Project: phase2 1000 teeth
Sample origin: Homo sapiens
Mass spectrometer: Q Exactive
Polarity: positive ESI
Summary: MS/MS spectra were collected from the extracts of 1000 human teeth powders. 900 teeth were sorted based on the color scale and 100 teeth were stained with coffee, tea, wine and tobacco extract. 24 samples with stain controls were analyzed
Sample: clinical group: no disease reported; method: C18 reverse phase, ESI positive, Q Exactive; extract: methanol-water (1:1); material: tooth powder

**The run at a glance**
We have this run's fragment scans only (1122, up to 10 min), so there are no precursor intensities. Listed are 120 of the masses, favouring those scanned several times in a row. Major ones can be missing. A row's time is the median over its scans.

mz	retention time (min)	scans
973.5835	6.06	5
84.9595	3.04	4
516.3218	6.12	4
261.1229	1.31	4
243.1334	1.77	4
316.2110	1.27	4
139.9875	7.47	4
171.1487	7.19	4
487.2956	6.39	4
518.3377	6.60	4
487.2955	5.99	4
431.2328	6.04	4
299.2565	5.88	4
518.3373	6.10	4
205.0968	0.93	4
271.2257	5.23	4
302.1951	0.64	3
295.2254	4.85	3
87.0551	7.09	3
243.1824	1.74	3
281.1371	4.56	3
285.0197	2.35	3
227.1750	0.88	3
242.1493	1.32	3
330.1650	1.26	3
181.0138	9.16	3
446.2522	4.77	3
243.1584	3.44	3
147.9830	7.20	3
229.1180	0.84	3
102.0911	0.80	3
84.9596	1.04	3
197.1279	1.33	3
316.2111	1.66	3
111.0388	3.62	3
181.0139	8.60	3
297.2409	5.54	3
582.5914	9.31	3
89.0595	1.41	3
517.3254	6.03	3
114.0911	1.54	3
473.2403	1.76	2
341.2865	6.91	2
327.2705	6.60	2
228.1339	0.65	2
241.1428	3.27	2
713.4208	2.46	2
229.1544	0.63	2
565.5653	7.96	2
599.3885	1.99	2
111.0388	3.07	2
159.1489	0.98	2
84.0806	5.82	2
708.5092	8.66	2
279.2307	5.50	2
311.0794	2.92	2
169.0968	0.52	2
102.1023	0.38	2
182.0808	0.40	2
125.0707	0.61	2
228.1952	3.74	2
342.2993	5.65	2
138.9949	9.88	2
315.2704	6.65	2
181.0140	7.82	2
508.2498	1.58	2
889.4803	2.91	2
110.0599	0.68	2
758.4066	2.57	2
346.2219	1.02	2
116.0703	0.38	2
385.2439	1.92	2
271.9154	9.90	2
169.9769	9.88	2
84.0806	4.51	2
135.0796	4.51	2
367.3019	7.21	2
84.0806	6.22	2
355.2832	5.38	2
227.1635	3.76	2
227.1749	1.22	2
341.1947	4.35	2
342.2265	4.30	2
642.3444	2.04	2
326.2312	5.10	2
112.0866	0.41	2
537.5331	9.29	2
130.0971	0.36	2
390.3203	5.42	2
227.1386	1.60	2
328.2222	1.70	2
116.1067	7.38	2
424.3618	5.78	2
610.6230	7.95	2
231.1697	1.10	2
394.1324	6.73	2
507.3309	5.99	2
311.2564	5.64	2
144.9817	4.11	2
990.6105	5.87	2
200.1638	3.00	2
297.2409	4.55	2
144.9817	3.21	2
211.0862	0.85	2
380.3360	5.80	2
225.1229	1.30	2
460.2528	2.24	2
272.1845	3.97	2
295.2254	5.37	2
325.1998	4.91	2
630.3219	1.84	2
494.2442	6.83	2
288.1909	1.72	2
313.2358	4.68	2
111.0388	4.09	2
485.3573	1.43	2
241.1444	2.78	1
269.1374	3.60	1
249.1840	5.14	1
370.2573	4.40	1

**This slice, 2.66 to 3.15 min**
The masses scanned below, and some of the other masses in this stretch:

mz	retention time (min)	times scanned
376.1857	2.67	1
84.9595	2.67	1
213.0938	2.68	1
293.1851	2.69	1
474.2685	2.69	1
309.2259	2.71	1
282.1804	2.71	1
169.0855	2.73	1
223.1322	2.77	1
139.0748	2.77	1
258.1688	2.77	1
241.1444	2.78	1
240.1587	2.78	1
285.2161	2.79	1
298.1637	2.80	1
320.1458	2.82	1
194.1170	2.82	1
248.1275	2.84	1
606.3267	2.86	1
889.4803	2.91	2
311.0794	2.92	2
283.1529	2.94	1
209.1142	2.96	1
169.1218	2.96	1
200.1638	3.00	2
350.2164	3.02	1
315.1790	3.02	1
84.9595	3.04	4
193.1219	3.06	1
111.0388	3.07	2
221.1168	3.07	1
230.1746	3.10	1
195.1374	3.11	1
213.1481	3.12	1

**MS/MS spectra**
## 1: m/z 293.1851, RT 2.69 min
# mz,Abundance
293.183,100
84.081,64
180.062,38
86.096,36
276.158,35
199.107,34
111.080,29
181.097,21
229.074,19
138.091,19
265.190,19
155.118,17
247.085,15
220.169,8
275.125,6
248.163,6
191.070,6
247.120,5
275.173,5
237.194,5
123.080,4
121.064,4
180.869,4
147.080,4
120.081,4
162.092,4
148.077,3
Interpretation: Neutral losses: NH3 to 276.158, CO to 265.190. Fragments with one fitting formula: 155.118 C8H15N2O+, 138.091 C8H12NO+, 111.080 C7H11O+, 86.096 C5H12N+, 84.081 C5H10N+. Commonly read as 86.096 (leucine or isoleucine immonium), 84.081 (lysine or pipecolate immonium), though other structures fit.

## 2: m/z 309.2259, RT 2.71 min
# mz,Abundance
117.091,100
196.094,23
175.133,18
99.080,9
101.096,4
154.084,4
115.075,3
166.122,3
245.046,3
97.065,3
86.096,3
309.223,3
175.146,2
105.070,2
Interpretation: C15H33O6+; most likely C15H32O6 as [M+H]+. No structure assigned. Likely class: Organooxygen compounds.
Structure candidates for C15H32O6 [M+H]+, most likely first:
- 19% PPG (5), CC(O)COC(C)COC(C)COC(C)COC(C)CO
- 10% OCCCOCCCOCCCOCCCOCCCO
- 8% CC(O)COCC(C)OC(C)COCC(C)OC(C)CO
- 5% CC(O)COC(C)COCC(C)OCC(C)OCC(C)O
- 3% CC(O)COCC(C)OCC(C)OCC(C)OCC(C)O (in silico)
- 55% not listed

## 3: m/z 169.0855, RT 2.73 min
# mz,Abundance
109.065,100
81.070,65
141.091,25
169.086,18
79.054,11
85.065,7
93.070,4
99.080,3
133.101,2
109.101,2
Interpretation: The ion is C9H13O3+.

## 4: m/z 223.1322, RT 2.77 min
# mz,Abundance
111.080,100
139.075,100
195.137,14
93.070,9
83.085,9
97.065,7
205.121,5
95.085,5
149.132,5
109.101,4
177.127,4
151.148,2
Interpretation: Fragments: 195.137 C12H19O2+, 139.075 C8H11O2+, 111.080 C7H11O+. The ion is C13H19O3+.

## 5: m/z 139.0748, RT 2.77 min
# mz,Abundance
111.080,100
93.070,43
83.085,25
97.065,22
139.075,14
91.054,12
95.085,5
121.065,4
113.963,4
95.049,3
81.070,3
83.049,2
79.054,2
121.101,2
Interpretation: Peaks explained: 111.080 C7H11O+, 93.070 C7H9+. The ion is C8H11O2+.

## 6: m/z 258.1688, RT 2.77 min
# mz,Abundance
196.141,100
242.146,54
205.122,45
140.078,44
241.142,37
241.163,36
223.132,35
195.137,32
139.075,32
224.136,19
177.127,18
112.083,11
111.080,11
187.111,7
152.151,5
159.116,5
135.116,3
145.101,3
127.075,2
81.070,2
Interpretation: C13H24NO4+; most likely C13H20O4 as [M+NH4]+. No structure assigned. Much of the strong signal is not assigned to this ion.

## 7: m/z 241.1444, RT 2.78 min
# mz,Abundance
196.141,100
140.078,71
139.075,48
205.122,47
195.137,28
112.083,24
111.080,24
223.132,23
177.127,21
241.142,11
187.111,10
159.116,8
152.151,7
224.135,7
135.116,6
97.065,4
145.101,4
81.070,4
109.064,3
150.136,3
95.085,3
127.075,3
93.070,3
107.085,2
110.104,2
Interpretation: Fragments with one fitting formula: 135.116 C10H15+, 111.080 C7H11O+.

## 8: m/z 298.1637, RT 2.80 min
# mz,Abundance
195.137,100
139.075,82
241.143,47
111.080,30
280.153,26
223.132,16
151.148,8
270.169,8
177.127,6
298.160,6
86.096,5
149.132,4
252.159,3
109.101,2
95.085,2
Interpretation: The ion is C15H24NO5+. Likely class: Carboxylic acids and derivatives.

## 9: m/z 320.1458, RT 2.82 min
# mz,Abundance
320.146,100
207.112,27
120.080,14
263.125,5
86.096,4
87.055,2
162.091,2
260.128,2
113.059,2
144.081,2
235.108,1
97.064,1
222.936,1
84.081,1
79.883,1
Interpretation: The ion is C15H23NNaO5+. This ion alone may not settle the call.

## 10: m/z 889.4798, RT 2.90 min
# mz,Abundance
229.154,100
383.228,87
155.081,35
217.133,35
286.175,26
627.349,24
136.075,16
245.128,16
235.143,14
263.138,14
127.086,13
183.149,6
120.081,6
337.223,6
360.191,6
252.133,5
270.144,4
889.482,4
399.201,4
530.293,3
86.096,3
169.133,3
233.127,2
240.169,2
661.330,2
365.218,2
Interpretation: [M+H]+ of C46H64N8O10; a weak lead is CCC(C)C(NC(=O)C1CCCN1C(=O)CNC(=O)C1CCCN1C(=O)C(Cc1ccccc1)NC(=O)C1CCCN1C(=O)C(Cc1ccc(O)cc1)NC(=O)C(N)C(C)C)C(=O)O or something close to it. Likely class: Carboxylic acids and derivatives.
Structure candidates for C46H64N8O10 [M+H]+, most likely first:
- 37% CCC(C)C(NC(=O)C1CCCN1C(=O)CNC(=O)C1CCCN1C(=O)C(Cc1ccccc1)NC(=O)C1CCCN1C(=O)C(Cc1ccc(O)cc1)NC(=O)C(N)C(C)C)C(=O)O
- 3% CCC(C)C(NC(=O)C1CCCN1C(=O)CNC(=O)C1CCCN1C(=O)C(Cc1ccccc1)NC(=O)C1CCCN1C(=O)C(NC(=O)C(N)Cc1ccc(O)cc1)C(C)C)C(=O)O (in silico)
- 60% not listed

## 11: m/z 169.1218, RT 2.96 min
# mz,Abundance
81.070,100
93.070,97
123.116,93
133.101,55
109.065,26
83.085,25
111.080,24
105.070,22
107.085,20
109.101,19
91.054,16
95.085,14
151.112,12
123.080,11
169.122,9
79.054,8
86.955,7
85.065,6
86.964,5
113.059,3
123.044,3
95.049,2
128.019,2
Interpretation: C10H17O2+; most likely C10H16O2 as [M+H]+. No structure assigned.
Structure candidates for C10H16O2 [M+H]+, most likely first:
- 10% Chrysanthemic acid, CC(C)=CC1C(C(=O)O)C1(C)C
- 7% CC1COC(=O)C2C(C)CCC12
- 83% not listed

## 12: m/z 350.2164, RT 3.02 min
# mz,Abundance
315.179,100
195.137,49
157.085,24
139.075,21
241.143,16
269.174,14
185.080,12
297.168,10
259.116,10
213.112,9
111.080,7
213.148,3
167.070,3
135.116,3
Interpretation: Tentative composition C16H32NO7+.

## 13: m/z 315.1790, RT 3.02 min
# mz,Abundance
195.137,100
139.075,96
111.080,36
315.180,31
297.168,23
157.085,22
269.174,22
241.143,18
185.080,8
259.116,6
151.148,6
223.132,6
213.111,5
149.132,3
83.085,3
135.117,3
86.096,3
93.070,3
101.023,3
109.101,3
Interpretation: The ion is C16H27O6+.

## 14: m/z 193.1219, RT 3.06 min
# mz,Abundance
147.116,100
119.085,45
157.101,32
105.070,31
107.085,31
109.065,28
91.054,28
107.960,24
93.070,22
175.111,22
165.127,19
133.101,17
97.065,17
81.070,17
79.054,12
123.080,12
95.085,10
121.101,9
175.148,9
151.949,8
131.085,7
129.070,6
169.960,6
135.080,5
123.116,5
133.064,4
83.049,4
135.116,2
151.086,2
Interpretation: The ion is C12H17O2+.
Structure candidates for C12H18O3 [M+H-H2O]+, most likely first:
- 14% Jasmonic acid, CCC=CCC1C(=O)CCC1CC(=O)O
- 86% not listed

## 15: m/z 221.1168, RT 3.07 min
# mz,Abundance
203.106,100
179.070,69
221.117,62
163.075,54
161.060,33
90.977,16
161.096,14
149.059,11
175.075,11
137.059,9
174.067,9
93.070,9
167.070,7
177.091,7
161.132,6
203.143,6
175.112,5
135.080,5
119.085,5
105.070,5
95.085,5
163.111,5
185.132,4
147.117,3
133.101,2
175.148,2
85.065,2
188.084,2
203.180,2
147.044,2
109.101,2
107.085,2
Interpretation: The ion is C13H17O3+.

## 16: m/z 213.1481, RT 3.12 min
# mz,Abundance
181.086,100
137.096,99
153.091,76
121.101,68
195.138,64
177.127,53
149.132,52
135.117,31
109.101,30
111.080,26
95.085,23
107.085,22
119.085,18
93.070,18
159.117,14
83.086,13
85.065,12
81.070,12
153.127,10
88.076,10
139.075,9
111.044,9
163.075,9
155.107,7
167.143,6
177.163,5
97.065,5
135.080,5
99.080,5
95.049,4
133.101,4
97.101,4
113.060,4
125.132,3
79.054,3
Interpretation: C12H21O3+; most likely C12H20O3 as [M+H]+. No structure assigned.

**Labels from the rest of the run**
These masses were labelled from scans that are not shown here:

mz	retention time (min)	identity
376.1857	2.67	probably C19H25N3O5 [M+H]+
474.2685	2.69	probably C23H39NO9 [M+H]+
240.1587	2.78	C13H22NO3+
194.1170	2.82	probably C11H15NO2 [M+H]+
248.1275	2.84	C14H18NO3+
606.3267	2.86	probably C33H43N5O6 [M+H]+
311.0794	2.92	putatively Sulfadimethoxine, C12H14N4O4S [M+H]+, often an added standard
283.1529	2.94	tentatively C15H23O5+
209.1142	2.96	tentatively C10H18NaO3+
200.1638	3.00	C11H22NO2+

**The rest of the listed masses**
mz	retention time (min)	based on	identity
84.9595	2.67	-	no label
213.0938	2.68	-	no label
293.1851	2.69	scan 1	no label
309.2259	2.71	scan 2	probably C15H32O6 [M+H]+
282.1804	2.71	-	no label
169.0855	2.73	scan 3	C9H13O3+
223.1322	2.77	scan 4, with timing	probably [M+H-H2O]+ of the molecule that gives 258.1688 (C13H20O4)
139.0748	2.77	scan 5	C8H11O2+
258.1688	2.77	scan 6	probably C13H20O4 [M+NH4]+ (the spectrum may be mixed)
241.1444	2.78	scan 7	no label
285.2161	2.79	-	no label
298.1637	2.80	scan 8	C15H24NO5+
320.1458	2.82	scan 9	probably C15H23NNaO5+
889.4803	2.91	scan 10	tentatively CCC(C)C(NC(=O)C1CCCN1C(=O)CNC(=O)C1CCCN1C(=O)C(Cc1ccccc1)NC(=O)C1CCCN1C(=O)C(Cc1ccc(O)cc1)NC(=O)C(N)C(C)C)C(=O)O or an isomer, C46H64N8O10 [M+H]+
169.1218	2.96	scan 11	probably C10H16O2 [M+H]+
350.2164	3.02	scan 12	tentatively C16H32NO7+
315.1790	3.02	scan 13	C16H27O6+
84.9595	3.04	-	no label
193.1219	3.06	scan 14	C12H17O2+
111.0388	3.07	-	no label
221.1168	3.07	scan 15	C13H17O3+
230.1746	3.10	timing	probably [M+NH4]+ of the molecule that gives 213.1481 (C12H20O3)
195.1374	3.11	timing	probably [M+H-H2O]+ of the molecule that gives 213.1481 (C12H20O3)
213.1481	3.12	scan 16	probably C12H20O3 [M+H]+

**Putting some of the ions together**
- At 2.77 min, 2 masses probably come from one molecule, C13H20O4: 258.1688 [M+NH4]+ and 223.1322 [M+H-H2O]+.
- At 3.12 min, 3 masses probably come from one molecule, C12H20O3: 213.1481 [M+H]+, 230.1746 [M+NH4]+ and 195.1374 [M+H-H2O]+.